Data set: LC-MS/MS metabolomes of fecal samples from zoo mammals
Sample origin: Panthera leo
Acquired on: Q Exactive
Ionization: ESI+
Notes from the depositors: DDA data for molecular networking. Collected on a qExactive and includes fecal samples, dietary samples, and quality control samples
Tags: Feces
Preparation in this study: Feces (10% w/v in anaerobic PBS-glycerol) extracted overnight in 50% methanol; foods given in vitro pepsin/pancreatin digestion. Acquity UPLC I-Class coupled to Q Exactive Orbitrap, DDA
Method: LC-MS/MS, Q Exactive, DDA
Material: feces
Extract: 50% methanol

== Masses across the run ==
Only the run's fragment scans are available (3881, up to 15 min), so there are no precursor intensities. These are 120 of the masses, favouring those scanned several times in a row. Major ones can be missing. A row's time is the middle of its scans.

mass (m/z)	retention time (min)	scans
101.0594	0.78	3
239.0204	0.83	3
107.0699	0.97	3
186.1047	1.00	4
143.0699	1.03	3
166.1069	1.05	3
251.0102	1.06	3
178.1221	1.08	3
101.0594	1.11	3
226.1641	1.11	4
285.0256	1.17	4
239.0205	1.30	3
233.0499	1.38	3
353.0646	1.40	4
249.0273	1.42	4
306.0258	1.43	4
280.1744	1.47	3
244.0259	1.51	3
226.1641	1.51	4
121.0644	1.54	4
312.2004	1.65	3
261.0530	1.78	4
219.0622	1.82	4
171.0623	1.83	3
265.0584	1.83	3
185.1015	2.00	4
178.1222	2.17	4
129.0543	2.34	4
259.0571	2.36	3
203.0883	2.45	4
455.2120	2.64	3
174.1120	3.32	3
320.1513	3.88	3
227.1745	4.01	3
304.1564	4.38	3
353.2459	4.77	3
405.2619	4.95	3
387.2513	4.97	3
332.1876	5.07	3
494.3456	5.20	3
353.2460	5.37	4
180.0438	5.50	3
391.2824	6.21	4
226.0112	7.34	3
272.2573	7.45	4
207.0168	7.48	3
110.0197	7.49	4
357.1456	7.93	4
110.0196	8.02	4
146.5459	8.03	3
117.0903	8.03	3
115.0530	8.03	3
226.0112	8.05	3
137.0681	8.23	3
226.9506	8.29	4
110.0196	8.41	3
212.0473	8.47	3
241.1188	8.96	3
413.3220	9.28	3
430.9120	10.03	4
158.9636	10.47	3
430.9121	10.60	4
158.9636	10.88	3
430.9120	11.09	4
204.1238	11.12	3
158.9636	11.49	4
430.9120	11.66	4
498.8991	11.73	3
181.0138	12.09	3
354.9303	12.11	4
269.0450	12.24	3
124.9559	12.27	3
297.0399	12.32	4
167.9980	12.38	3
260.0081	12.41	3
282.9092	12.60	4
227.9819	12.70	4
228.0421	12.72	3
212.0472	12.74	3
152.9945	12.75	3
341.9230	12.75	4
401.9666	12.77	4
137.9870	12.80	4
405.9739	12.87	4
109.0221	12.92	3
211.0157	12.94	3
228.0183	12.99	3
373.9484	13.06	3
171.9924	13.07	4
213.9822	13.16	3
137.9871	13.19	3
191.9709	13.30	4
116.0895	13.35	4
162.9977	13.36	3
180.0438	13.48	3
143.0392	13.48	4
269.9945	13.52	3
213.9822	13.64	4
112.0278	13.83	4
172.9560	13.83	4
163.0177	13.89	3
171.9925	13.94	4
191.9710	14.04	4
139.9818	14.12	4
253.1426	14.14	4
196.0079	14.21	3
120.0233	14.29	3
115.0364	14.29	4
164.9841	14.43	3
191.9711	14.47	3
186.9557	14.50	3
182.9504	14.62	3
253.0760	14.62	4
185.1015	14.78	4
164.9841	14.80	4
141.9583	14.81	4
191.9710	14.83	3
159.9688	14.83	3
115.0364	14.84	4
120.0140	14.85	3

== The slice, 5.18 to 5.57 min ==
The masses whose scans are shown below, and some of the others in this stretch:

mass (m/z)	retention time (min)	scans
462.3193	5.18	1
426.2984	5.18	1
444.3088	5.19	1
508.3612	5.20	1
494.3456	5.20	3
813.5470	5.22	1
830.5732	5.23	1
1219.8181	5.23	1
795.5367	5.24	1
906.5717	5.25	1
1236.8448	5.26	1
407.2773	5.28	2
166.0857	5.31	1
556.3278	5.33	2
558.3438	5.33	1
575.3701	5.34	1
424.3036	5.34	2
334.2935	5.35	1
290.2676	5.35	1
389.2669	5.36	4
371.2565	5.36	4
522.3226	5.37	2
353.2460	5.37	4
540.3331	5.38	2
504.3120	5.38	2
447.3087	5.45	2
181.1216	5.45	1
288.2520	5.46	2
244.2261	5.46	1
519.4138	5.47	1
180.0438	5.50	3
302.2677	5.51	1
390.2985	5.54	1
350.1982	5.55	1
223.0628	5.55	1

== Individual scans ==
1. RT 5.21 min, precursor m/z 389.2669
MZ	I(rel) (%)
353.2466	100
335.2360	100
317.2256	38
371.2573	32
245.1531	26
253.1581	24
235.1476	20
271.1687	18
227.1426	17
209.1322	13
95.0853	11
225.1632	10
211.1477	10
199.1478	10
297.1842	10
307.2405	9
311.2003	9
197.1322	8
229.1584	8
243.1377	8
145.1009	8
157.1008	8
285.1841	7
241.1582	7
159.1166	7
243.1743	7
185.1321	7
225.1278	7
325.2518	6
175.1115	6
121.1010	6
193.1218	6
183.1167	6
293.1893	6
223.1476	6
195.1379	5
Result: Assigned product ions: 371.2573 C24H35O3+, 353.2466 C24H33O2+, 335.2360 C24H31O+, 317.2256 C24H29+. Ion formula C24H37O4+; adduct and structure open. (p = 1.00) Class: Steroids and steroid derivatives.

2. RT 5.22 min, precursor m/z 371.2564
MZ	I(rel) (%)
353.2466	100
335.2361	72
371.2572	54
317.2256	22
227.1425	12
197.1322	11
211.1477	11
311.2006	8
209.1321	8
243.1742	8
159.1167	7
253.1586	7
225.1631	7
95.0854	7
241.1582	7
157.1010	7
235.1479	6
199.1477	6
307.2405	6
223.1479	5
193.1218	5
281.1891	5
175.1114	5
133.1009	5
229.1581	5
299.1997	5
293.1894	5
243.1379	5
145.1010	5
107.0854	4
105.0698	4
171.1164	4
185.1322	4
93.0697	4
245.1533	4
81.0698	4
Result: Assigned ions: 353.2466 C24H33O2+, 335.2361 C24H31O+, 317.2256 C24H29+, 243.1742 C17H23O+, 211.1477 C16H19+, 197.1322 C15H17+. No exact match. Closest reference: Deoxycholic acid, CC(CCC(=O)O)C1CCC2C3CCC4CC(O)CCC4(C)C3CC(O)C12C ([M+H-H2O]+ 375.2894), shifted by -4.0313 (-H4). Ion formula C24H35O3+. The link is tentative.

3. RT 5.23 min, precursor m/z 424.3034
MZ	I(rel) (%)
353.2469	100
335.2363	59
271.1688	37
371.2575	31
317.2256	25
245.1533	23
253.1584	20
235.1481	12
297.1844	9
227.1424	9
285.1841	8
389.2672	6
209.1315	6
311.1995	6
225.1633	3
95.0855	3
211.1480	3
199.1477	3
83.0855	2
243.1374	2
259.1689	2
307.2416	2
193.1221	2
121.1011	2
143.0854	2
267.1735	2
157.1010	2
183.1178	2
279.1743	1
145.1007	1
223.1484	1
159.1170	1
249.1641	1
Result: Assigned ions: 353.2469 C24H33O2+, 335.2363 C24H31O+. [M+NH4]+ of C24H38O5; best candidate, uncertain: 7-Ketodeoxycholic acid, CC(CCC(=O)O)C1CCC2C3C(=O)CC4CC(O)CCC4(C)C3CC(O)C12C. (p = 0.66).
Ranked candidates for C24H38O5 [M+NH4]+: 0.66 7-Ketodeoxycholic acid, CC(CCC(=O)O)C1CCC2C3C(=O)CC4CC(O)CCC4(C)C3CC(O)C12C | 0.34 something else

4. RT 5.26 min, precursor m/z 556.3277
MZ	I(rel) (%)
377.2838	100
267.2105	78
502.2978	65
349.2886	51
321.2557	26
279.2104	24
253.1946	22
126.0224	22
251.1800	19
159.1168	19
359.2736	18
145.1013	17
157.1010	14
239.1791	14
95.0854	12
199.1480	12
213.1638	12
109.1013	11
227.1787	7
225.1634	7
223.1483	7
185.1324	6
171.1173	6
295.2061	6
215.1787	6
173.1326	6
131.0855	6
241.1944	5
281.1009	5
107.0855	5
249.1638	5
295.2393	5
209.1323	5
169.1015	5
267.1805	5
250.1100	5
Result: Assigned ions: 502.2978 C29H44NO4S+, 377.2838 C27H37O+, 349.2886 C26H37+, 279.2104 C21H27+, 267.2105 C20H27+, 253.1946 C19H25+. Likely formula C29H49NO7S ([M+H]+, ion C29H50NO7S+). (p = 0.83)

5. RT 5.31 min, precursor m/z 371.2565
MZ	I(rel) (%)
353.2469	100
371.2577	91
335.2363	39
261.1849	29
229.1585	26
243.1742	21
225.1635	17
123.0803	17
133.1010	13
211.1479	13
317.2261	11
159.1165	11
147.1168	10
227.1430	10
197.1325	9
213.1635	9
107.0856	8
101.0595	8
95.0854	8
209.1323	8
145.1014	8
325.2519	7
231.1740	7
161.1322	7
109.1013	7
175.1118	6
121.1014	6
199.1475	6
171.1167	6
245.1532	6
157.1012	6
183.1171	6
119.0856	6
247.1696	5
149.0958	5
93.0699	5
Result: Assigned ions: 353.2469 C24H33O2+, 335.2363 C24H31O+. Ion formula C24H35O3+; adduct and structure open. (p = 1.00)

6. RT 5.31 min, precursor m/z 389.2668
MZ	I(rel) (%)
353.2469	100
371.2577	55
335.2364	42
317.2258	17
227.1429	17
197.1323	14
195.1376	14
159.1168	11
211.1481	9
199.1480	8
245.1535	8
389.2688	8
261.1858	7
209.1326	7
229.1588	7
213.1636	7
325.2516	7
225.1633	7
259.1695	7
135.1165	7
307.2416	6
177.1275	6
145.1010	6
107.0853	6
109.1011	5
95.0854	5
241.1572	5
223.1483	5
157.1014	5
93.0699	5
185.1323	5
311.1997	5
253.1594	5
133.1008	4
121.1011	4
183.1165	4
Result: Assigned ions: 371.2577 C24H35O3+, 353.2469 C24H33O2+, 335.2364 C24H31O+, 317.2258 C24H29+, 227.1429 C16H19O+, 197.1323 C15H17+. Ion formula C24H37O4+; adduct and structure open. (p = 1.00) Class: Steroids and steroid derivatives.

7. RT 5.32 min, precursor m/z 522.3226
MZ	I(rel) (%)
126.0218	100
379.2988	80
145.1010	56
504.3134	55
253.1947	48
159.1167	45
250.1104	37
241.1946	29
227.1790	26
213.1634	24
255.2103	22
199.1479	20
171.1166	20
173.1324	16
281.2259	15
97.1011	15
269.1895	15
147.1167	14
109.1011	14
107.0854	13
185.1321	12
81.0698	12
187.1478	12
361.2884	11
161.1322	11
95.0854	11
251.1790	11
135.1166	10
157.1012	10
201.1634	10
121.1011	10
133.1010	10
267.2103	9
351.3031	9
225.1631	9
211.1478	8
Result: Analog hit: Taurocholic acid | CC(CCC(O)=NCCS(=O)(=O)O)C1CCC2C3C(O)CC4CC(O)CCC4(C)C3CC(O)C12C | [M+H-2H2O]+ | delta +42.0470 | +C3H6. Ion formula C29H48NO5S+. Treat the relationship as a lead only.

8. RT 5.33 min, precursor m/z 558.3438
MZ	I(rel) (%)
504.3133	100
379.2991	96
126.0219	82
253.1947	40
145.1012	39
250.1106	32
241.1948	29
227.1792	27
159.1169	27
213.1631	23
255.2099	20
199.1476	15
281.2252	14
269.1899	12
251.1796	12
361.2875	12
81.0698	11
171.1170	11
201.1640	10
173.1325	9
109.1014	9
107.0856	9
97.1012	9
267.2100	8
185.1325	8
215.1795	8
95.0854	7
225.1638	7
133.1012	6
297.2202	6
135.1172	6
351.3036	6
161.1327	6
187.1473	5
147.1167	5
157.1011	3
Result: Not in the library, but it fragments like Taurocholic acid (CC(CCC(O)=NCCS(=O)(=O)O)C1CCC2C3C(O)CC4CC(O)CCC4(C)C3CC(O)C12C) offset by +42.0470 = +C3H6. That gives C29H51NO7S ([M+H]+). The formula is firmer than the structure.

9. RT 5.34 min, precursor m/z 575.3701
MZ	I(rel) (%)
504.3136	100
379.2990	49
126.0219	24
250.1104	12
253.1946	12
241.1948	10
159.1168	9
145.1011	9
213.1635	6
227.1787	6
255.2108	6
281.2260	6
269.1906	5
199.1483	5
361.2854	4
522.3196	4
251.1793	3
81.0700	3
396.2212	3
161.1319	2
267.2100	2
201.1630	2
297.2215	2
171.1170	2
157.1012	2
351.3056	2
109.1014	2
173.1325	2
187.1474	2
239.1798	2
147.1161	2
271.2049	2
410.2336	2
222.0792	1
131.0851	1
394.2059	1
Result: Comes out with scan 8, and together they fit one molecule, C29H51NO7S, as [M+H]+ there and [M+NH4]+ here. So this ion is probably C29H55N2O7S+.
Ranked candidates for C29H51NO7S [M+NH4]+: 0.48 CC(CCCC(C)C1CCC2C3C(O)CC4CC(O)CCC4(C)C3CC(O)C12C)C(=O)NCCS(=O)(=O)O | 0.04 CC(CCCC(C)C1CCC2C3C(O)CC4CC(O)CC(O)C4(C)C3CCC12C)C(=O)NCCS(=O)(=O)O | 0.48 something else

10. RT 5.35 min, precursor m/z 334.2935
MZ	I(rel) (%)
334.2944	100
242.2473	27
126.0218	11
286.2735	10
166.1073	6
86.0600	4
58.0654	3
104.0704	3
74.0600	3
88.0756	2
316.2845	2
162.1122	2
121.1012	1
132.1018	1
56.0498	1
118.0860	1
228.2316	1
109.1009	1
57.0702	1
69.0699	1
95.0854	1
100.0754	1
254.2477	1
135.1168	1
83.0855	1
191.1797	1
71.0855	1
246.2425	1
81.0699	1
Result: Assigned product ions: 286.2735 C17H36NO2+, 242.2473 C15H32NO+, 166.1073 C6H16NO4+, 86.0600 C4H8NO+. Likely formula C18H39NO4 ([M+H]+, ion C18H40NO4+). (p = 0.92).
Ranked candidates for C18H39NO4 [M+H]+: 0.12 CCCCCCCCCCCC[N+]([O-])(CCO)CCOCCO (in silico) | 0.11 3-[2,3-dihydroxypropyl(dodecyl)amino]propane-1,2-diol, CCCCCCCCCCCCN(CC(O)CO)CC(O)CO | 0.77 something else

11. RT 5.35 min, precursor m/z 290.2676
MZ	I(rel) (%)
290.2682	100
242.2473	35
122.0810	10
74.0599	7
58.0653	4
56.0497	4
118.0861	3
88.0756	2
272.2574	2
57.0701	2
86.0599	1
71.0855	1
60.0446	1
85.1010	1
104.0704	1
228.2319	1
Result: Assigned ions: 242.2473 C15H32NO+, 122.0810 C4H12NO3+, 74.0599 C3H8NO+. Likely formula C16H35NO3 ([M+H]+, ion C16H36NO3+). (p = 0.90).
Ranked candidates for C16H35NO3 [M+H]+: 0.49 N,N-bis(2-hydroxyethyl)dodecan-1-amine oxide, CCCCCCCCCCCC[N+]([O-])(CCO)CCO | 0.51 something else

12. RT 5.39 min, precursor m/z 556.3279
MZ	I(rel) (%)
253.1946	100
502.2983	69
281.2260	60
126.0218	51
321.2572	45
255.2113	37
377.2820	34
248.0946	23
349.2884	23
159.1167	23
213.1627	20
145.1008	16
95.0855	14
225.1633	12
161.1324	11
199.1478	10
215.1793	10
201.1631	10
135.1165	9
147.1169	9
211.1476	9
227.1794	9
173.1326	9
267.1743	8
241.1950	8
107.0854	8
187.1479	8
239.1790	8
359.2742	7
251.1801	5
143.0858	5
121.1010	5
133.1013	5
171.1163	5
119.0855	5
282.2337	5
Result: Assigned product ions: 502.2983 C29H44NO4S+, 253.1946 C19H25+. Ion formula C29H50NO7S+; adduct and structure open. (p = 1.00)

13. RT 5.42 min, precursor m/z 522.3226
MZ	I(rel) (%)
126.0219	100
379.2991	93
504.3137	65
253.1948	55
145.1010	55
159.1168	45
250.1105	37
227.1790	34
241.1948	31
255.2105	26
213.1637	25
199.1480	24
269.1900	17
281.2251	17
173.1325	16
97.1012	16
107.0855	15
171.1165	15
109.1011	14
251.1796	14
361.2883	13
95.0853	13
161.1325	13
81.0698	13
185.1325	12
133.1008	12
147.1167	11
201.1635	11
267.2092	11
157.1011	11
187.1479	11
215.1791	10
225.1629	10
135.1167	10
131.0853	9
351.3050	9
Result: Comes out with scan 8, and the two masses fit one molecule, C29H51NO7S, as [M+H]+ there and [M+H-2H2O]+ here. That would make the ion C29H48NO5S+.

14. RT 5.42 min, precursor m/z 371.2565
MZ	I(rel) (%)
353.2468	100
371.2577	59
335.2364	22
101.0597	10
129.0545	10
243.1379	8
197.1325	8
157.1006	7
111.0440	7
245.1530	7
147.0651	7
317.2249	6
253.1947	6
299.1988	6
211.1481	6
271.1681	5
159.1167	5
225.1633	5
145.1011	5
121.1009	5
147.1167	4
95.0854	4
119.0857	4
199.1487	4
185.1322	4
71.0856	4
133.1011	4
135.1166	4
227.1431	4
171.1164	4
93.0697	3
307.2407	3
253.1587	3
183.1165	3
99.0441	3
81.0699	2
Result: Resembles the [M+H-H2O]+ spectrum of 12-Ketolithocholic acid (CC(CCC(=O)O)C1CCC2C3CCC4CC(O)CCC4(C)C3CC(=O)C12C, m/z 373.2737); the precursor differs by -H2. That gives C24H35O3+. The formula is firmer than the structure.

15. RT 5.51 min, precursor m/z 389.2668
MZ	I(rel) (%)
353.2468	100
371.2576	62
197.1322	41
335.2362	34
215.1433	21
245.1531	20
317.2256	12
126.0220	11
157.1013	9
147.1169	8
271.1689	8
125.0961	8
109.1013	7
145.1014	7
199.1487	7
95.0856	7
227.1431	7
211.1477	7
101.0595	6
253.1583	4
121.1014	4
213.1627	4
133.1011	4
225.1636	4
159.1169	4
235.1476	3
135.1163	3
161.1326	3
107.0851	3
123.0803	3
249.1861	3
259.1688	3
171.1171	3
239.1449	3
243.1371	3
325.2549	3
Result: Assigned product ions: 371.2576 C24H35O3+, 353.2468 C24H33O2+. Ion formula C24H37O4+; adduct and structure open. (p = 1.00) Class: Steroids and steroid derivatives.

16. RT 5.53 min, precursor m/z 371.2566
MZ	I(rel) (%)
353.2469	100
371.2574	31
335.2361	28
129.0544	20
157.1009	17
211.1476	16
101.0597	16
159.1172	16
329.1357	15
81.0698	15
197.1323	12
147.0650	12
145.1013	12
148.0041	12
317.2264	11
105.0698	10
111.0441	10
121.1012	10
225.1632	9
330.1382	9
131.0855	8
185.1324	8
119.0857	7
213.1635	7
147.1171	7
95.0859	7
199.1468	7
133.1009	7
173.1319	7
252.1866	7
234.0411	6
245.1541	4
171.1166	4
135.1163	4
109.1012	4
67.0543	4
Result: Assigned product ions: 353.2469 C24H33O2+, 335.2361 C24H31O+, 157.1009 C12H13+. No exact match. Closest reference: Muricholic acid, CC(CCC(=O)O)C1CCC2C3C(O)C(O)C4CC(O)CCC4(C)C3CCC12C ([M+H-2H2O]+ 373.2737), shifted by -2.0157 (-H2). Ion formula C24H35O3+. The formula is firmer than the structure.

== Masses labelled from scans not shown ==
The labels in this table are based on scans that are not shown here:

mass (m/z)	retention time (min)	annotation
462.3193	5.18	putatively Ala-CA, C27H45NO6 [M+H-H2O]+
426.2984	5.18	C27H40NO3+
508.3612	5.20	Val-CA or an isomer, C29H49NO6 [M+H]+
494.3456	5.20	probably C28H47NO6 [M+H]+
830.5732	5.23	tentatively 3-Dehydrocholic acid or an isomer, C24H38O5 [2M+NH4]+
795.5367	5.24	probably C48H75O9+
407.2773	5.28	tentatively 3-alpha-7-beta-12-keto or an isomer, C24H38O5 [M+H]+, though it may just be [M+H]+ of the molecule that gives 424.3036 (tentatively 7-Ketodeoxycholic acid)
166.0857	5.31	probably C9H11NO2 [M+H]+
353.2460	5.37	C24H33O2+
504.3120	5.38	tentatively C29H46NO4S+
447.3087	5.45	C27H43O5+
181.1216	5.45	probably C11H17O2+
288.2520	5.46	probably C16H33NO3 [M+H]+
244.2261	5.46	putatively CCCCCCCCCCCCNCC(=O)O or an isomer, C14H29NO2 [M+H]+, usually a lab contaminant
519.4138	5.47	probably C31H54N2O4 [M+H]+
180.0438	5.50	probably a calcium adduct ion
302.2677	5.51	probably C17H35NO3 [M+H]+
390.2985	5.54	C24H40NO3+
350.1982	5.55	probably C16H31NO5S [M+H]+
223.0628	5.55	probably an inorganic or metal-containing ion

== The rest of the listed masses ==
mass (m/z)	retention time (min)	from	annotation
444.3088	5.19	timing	probably [M+H-2H2O]+ of the molecule that gives 462.3193 (putatively Ala-CA)
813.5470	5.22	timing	probably [2M+H]+ of the molecule that gives 830.5732 (tentatively 3-Dehydrocholic acid or an isomer)
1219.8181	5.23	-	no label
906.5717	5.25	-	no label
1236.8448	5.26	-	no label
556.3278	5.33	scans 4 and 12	probably C29H49NO7S [M+H]+
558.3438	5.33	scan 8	probably C29H51NO7S [M+H]+
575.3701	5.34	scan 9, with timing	probably [M+NH4]+ of the molecule that gives 558.3438 (C29H51NO7S)
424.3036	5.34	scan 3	tentatively 7-Ketodeoxycholic acid, C24H38O5 [M+NH4]+
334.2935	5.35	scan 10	probably C18H39NO4 [M+H]+
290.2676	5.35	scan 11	probably C16H35NO3 [M+H]+
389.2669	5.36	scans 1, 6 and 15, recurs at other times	C24H37O4+ (perhaps background, or a peak's tail)
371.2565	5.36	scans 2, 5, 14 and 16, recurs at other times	C24H35O3+ (perhaps background, or a peak's tail)
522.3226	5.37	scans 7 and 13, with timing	probably [M+H-2H2O]+ of the molecule that gives 558.3438 (C29H51NO7S)
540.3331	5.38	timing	probably [M+H-H2O]+ of the molecule that gives 558.3438 (C29H51NO7S)

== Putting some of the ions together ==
- At 5.18 min, 2 masses probably come from one molecule, putatively Ala-CA (C27H45NO6): 462.3193 [M+H-H2O]+ and 444.3088 [M+H-2H2O]+.
- At 5.23 min, 2 masses probably come from one molecule, tentatively 3-Dehydrocholic acid or an isomer (C24H38O5): 830.5732 [2M+NH4]+ and 813.5470 [2M+H]+.
- At 5.33 min, 4 masses probably come from one molecule, C29H51NO7S: 558.3438 [M+H]+, 575.3701 [M+NH4]+, 540.3331 [M+H-H2O]+ and 522.3226 [M+H-2H2O]+.